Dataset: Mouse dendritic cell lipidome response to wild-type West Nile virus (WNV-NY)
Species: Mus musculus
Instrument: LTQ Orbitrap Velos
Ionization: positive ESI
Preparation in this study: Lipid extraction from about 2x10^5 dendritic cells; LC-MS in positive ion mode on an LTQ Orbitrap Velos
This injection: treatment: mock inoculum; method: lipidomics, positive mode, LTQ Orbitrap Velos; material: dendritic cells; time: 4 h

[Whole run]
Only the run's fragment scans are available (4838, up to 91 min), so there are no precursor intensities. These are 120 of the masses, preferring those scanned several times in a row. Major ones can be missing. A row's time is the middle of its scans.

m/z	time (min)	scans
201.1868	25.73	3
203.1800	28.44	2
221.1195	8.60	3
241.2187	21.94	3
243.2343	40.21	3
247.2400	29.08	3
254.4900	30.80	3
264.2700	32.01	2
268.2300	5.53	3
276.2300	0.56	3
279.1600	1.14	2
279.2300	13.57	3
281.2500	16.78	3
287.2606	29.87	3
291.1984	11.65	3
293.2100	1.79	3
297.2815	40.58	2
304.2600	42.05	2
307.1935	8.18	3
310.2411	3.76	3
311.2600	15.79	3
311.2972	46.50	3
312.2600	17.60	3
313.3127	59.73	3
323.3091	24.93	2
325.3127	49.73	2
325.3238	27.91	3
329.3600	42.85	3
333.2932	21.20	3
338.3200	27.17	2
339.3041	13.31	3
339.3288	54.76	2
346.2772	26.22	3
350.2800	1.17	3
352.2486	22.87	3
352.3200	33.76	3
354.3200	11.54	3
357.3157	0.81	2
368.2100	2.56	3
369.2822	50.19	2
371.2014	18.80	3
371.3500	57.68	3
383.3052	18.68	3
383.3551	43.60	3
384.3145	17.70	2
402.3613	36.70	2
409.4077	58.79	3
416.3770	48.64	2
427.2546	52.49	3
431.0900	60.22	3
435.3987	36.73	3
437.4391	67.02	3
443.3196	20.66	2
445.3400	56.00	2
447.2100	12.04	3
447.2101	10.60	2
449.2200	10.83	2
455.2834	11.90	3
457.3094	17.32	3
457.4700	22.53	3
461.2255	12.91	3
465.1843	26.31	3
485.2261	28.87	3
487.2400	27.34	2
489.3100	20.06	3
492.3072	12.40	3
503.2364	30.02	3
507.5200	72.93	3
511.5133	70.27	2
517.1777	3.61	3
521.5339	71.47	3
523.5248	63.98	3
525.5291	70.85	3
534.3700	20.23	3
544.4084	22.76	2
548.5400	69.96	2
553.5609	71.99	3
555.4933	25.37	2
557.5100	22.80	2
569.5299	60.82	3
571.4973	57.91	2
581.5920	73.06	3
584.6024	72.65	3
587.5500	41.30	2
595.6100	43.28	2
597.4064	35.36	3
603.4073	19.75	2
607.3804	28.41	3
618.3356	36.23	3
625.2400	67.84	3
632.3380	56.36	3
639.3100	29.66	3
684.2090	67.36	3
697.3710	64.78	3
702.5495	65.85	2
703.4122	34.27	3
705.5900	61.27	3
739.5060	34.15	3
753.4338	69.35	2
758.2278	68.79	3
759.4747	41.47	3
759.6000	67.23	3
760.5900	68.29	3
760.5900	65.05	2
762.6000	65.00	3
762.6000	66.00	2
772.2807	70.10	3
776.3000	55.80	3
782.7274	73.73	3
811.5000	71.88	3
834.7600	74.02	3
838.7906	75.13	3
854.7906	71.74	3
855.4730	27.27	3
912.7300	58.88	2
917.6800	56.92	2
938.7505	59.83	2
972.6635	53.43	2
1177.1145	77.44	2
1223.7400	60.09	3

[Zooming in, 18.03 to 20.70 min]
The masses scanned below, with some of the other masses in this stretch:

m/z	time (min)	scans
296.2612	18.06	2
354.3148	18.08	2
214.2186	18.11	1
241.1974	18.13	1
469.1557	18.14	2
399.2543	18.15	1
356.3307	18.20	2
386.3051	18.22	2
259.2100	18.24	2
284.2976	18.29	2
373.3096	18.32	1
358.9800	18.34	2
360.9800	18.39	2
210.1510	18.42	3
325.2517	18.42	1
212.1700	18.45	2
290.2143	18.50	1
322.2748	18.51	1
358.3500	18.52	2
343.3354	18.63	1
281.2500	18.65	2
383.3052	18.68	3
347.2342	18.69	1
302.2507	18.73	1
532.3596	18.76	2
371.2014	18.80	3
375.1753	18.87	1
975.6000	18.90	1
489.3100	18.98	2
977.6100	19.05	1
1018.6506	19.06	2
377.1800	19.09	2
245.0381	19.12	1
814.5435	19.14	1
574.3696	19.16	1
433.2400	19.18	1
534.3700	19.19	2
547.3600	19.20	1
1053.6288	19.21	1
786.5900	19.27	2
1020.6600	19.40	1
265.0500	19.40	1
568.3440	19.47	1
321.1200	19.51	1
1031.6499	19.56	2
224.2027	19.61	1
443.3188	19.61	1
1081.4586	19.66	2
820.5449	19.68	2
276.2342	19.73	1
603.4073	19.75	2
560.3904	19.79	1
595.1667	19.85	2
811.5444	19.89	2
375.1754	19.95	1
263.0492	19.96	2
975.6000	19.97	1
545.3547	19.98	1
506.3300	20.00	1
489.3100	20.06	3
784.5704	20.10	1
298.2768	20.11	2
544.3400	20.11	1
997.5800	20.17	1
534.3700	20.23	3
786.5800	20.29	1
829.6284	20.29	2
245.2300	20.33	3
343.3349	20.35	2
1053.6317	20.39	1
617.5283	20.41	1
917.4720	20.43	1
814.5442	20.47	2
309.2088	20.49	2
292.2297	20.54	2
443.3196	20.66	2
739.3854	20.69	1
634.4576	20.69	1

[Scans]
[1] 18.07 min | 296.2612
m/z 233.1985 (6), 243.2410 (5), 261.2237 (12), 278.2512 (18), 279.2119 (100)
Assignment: The ion is C18H34NO2+. This scan alone may not settle the call. Some main peaks are unassigned, so the spectrum may be mixed.

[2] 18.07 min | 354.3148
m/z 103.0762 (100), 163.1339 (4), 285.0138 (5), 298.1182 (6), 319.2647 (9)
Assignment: By mass alone: 103.0762 C5H11O2+. Candidate ion formulas, none certain: C20H40N3O2+, score 0.17.

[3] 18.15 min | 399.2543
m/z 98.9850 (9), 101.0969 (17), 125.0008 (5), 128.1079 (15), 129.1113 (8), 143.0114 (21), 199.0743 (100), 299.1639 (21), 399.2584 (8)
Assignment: [M+H]+ of C18H39O7P; probably Tri(butoxyethyl)phosphate, CCCCOCCOP(=O)(OCCOCCCC)OCCOCCCC or a near isomer. Estimated probability 0.89. Class: Organic phosphoric acids and derivatives.
Annotated peaks:
98.9850: H4O4P+
101.0969: C6H13O+
125.0008: C2H6O4P+
143.0114: C2H8O5P+
199.0743: C6H16O5P+
299.1639: C12H28O6P+
399.2584: C18H40O7P+ (precursor)
Possible structures for C18H39O7P [M+H]+ (probability):
Tri(butoxyethyl)phosphate, CCCCOCCOP(=O)(OCCOCCCC)OCCOCCCC 45%
something else 55%

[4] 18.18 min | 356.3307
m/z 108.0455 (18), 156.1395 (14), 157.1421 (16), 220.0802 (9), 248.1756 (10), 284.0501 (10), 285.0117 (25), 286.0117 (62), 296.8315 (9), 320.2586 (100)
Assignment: By mass alone: 156.1395 C9H18NO+, 108.0455 C6H6NO+.

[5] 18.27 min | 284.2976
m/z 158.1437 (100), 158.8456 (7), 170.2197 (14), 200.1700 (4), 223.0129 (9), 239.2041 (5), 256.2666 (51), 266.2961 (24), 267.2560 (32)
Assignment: Tentative composition C18H38NO+. Some main peaks are unassigned, so the spectrum may be mixed.

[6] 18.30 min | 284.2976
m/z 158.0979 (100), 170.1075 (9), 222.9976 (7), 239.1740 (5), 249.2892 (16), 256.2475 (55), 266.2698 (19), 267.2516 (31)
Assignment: Tentative composition C18H38NO+. Some main peaks are unassigned, so the spectrum may be mixed.

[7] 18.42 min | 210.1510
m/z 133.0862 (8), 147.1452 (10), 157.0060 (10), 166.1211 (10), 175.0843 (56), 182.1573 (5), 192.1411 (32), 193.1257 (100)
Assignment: The ion is C12H20NO2+.

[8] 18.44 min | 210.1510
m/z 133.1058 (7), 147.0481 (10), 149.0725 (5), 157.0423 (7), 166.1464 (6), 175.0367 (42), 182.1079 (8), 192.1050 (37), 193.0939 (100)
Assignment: Tentative composition C12H20NO2+. Some main peaks are unassigned, so the spectrum may be mixed.

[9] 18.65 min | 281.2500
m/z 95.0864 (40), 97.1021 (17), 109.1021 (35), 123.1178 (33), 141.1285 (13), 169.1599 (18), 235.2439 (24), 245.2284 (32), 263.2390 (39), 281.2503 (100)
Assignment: The ion is C18H33O2+. Estimated probability 1.00.
Annotated peaks:
95.0864: C7H11+
97.1021: C7H13+
109.1021: C8H13+
123.1178: C9H15+
141.1285: C9H17O+
169.1599: C11H21O+
235.2439: C17H31+ (loss of CH2O2)
245.2284: C18H29+ (loss of 2 H2O)
263.2390: C18H31O+ (loss of H2O)
281.2503: C18H33O2+ (precursor)

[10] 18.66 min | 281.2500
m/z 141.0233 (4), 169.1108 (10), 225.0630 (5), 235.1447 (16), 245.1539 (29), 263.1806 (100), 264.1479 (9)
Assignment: Tentative composition C18H33O2+. Another ion of the same compound would help confirm this. Some main peaks are unassigned, so the spectrum may be mixed.

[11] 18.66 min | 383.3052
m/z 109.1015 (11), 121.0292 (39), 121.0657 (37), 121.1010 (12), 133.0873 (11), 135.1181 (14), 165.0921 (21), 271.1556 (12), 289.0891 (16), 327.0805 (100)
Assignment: By mass alone: 135.1181 C10H15+, 133.0873 C6H13O3+, 121.0657 C8H9O+, 109.1015 C8H13+.

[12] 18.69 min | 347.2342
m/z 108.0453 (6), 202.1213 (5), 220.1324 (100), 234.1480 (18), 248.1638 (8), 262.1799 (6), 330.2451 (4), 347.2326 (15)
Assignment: Tentative composition C18H32N2NaO3+. Estimated probability 0.56.
Annotated peaks:
108.0453: C6H6NO+
202.1213: C11H17NNaO+
220.1324: C11H19NNaO2+
234.1480: C12H21NNaO2+
248.1638: C13H23NNaO2+ (loss of C5H9NO)
262.1799: C14H25NNaO2+ (loss of C4H7NO)
347.2326: C18H32N2NaO3+ (precursor)

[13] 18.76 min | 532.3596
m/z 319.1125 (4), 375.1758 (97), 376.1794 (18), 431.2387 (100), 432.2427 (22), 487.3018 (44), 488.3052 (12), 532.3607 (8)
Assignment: Mass differences fit C2H7N to 487.3018. Candidate ion formulas, none certain: C31H51NO4P+, score 0.73. Top candidate: [M+H]+ of C31H50NO4P. Under C31H51NO4P+: assigned ions: 487.3018 C29H44O4P+, 431.2387 C25H36O4P+, 375.1758 C21H28O4P+, 319.1125 C17H20O4P+.

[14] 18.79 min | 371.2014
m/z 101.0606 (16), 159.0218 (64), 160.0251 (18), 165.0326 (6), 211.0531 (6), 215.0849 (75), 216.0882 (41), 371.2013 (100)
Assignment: Likely metal adduct ion. Estimated probability 0.51.

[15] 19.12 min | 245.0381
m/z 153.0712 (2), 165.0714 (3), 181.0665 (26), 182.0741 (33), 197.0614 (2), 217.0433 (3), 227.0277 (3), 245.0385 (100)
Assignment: Tentative composition C14H10ClO2+. Estimated probability 0.66.
Annotated peaks:
153.0712: C12H9+ (loss of C2HClO2)
165.0714: C13H9+ (loss of CHClO2)
181.0665: C13H9O+ (loss of CHClO)
182.0741: C13H10O+•
197.0614: C13H9O2+ (loss of CHCl)
217.0433: C13H10ClO+ (loss of CO)
227.0277: C14H8ClO+ (loss of H2O)
245.0385: C14H10ClO2+ (precursor)

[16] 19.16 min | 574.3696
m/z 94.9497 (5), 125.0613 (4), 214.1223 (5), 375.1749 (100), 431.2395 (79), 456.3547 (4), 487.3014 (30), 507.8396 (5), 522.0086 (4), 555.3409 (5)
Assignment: Candidate ion formulas, none certain: C33H53NO5P+, score 0.17.

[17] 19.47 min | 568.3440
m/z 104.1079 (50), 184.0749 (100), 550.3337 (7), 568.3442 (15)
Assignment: Level 3: LPC 22:6 | C30H50NO7P | [M+H]+.
Annotated peaks:
104.1079: C5H14NO+
184.0749: C5H15NO4P+
550.3337: C30H49NO6P+ (loss of H2O)
568.3442: C30H51NO7P+ (precursor)

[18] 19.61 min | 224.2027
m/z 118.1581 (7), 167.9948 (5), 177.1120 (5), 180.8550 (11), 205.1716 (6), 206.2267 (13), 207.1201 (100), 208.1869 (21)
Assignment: Tentative composition C14H26NO+. Some main peaks are unassigned, so the spectrum may be mixed.

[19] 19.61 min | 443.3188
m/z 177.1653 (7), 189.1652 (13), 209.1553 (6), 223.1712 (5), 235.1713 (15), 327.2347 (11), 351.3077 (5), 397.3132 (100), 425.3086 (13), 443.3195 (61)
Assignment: The ion is C28H43O4+. Estimated probability 1.00.
Annotated peaks:
177.1653: C13H21+
189.1652: C14H21+
209.1553: C13H21O2+
223.1712: C14H23O2+
235.1713: C15H23O2+
327.2347: C22H31O2+
351.3077: C26H39+ (loss of C2H4O4)
397.3132: C27H41O2+ (loss of CH2O2)
425.3086: C28H41O3+ (loss of H2O)
443.3195: C28H43O4+ (precursor)

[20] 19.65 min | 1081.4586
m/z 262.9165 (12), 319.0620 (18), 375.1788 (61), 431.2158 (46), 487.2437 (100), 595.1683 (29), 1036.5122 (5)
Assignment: Tentative composition C52H73O24+. Estimated probability 0.58.
Annotated peaks:
319.0620: C19H11O5+
375.1788: C28H23O+
431.2158: C17H35O12+
487.2437: C20H39O13+
595.1683: C27H31O15+

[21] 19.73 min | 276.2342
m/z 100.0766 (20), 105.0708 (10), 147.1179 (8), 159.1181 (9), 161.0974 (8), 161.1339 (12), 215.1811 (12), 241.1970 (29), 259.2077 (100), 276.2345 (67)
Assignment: Likely formula C18H29NO ([M+H]+, ion C18H30NO+). Estimated probability 0.84.
Annotated peaks:
100.0766: C5H10NO+
105.0708: C8H9+
147.1179: C11H15+
159.1181: C12H15+
161.0974: C11H13O+
161.1339: C12H17+
215.1811: C16H23+ (loss of C2H7NO)
241.1970: C18H25+ (loss of H2O + NH3)
259.2077: C18H27O+ (loss of NH3)
276.2345: C18H30NO+ (precursor)

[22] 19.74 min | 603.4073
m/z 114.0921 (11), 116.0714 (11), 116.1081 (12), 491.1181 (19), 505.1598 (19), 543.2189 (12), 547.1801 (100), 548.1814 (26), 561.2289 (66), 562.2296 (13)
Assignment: By mass alone: 116.1081 C6H14NO+, 116.0714 C5H10NO2+, 114.0921 C6H12NO+.

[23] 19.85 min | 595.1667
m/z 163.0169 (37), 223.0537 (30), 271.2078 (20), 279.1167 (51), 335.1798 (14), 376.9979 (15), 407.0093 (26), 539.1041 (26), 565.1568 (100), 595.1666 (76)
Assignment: Mass differences fit CH2O to 565.1568, C4H8 to 539.1041. Candidate ion formulas, none certain: C25H32NaO15+, score 0.27.

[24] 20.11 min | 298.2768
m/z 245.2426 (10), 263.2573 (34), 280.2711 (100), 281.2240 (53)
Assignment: Tentative composition C18H36NO2+. Some main peaks are unassigned, so the spectrum may be mixed.

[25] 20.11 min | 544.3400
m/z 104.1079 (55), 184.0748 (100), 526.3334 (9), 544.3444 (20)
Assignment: By mass alone: 104.1079 C5H14NO+. Possible markers: 104.1079 (choline). Candidate ion formulas, none certain: C28H47N3NaO6+, score 0.14.

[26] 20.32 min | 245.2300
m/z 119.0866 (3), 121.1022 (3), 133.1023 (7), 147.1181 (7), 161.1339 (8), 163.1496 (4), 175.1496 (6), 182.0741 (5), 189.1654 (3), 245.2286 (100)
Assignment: No confident match or formula.

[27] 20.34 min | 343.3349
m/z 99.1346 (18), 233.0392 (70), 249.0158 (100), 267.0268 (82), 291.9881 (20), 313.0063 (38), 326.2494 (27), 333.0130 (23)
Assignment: Tentative composition C20H43N2O2+. This scan alone may not settle the call.

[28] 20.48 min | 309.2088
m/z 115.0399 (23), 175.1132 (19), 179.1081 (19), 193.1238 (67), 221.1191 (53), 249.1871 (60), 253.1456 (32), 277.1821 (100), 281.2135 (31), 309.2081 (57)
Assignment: The ion is C18H29O4+. Estimated probability 0.93.
Annotated peaks:
115.0399: C5H7O3+
175.1132: C12H15O+
179.1081: C11H15O2+
193.1238: C12H17O2+
221.1191: C13H17O3+ (loss of C5H12O)
249.1871: C16H25O2+ (loss of C2H4O2)
253.1456: C14H21O4+ (loss of C4H8)
277.1821: C17H25O3+ (loss of CH4O)
281.2135: C17H29O3+ (loss of CO)
309.2081: C18H29O4+ (precursor)

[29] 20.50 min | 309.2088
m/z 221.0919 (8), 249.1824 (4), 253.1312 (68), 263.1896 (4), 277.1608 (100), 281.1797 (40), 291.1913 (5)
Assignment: The ion is C18H29O4+. This scan alone may not settle the call. Some main peaks are unassigned, so the spectrum may be mixed.

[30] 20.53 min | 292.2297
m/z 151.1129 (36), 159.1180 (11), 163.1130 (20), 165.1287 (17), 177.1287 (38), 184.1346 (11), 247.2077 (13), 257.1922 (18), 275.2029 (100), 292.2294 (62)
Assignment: The ion is C18H30NO2+. Estimated probability 1.00.
Annotated peaks:
151.1129: C10H15O+
159.1180: C12H15+
163.1130: C11H15O+
165.1287: C11H17O+
177.1287: C12H17O+
184.1346: C10H18NO2+
247.2077: C17H27O+ (loss of CH3NO)
257.1922: C18H25O+ (loss of H2O + NH3)
275.2029: C18H27O2+ (loss of NH3)
292.2294: C18H30NO2+ (precursor)

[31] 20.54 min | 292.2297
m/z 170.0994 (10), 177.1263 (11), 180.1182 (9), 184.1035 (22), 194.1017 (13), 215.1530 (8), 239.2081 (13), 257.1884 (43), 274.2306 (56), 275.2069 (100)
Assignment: The ion is C18H30NO2+.

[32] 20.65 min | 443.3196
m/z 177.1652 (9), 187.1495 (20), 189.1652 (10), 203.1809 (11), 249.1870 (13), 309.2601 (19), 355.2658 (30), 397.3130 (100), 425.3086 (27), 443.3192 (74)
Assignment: The ion is C28H43O4+. Estimated probability 1.00.
Annotated peaks:
177.1652: C13H21+
187.1495: C14H19+
189.1652: C14H21+
203.1809: C15H23+
249.1870: C16H25O2+
309.2601: C23H33+
355.2658: C24H35O2+ (loss of C4H8O2)
397.3130: C27H41O2+ (loss of CH2O2)
425.3086: C28H41O3+ (loss of H2O)
443.3192: C28H43O4+ (precursor)

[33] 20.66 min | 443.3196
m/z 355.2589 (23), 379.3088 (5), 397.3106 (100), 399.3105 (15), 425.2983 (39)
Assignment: The ion is C28H43O4+. This scan alone may not settle the call.

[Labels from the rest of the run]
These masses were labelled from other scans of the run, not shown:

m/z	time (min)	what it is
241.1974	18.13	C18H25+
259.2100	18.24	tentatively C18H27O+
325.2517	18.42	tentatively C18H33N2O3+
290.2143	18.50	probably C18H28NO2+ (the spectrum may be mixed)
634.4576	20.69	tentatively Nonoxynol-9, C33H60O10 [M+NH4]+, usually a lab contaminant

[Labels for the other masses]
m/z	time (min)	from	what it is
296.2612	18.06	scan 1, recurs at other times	probably C18H34NO2+ (the spectrum may be mixed) (perhaps background, or a peak's tail)
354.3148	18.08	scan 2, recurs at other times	unknown (perhaps background, or a peak's tail)
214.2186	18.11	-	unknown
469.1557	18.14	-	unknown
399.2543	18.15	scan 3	likely Tri(butoxyethyl)phosphate or an isomer, C18H39O7P [M+H]+, usually a lab contaminant
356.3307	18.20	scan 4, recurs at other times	unknown (perhaps background, or a peak's tail)
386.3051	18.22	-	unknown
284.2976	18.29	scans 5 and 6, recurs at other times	tentatively C18H38NO+ (the spectrum may be mixed) (perhaps background, or a peak's tail)
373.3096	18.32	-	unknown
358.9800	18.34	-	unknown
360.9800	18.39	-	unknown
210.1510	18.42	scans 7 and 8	probably C12H20NO2+
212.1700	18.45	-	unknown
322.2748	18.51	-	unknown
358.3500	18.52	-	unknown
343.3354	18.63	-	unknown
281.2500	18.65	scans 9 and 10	C18H33O2+
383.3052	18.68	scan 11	unknown
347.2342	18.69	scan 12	tentatively C18H32N2NaO3+
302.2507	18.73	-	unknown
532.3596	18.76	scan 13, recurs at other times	unknown (perhaps background, or a peak's tail)
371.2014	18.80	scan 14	probably a metal adduct ion
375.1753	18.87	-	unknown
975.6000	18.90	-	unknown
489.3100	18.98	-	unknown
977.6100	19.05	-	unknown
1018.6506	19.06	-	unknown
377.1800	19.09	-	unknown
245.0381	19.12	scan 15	tentatively C14H10ClO2+
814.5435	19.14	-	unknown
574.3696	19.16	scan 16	unknown
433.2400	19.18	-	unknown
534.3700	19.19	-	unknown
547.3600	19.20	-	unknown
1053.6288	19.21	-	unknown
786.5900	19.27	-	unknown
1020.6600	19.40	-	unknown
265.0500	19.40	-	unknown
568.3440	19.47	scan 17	LPC 22:6, C30H50NO7P [M+H]+
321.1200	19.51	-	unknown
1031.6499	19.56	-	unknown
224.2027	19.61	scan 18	tentatively C14H26NO+ (the spectrum may be mixed)
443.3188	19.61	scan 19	C28H43O4+
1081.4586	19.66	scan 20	tentatively C52H73O24+
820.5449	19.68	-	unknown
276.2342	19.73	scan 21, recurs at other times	probably C18H29NO [M+H]+ (perhaps background, or a peak's tail)
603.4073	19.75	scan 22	unknown
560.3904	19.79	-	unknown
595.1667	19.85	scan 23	unknown
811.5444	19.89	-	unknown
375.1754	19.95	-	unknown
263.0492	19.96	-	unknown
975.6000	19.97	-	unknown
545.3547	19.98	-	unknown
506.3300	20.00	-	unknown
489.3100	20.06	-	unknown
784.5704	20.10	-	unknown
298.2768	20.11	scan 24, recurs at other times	tentatively C18H36NO2+ (the spectrum may be mixed) (perhaps background, or a peak's tail)
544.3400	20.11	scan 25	unknown
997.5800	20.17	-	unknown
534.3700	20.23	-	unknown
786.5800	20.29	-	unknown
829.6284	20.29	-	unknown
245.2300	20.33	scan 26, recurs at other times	unknown (perhaps background, or a peak's tail)
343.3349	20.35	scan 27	tentatively C20H43N2O2+
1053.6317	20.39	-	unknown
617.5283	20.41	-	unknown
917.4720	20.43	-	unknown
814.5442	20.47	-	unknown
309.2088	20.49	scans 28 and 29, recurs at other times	C18H29O4+ (perhaps background, or a peak's tail)
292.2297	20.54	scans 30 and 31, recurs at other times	C18H30NO2+ (perhaps background, or a peak's tail)
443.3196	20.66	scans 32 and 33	C28H43O4+
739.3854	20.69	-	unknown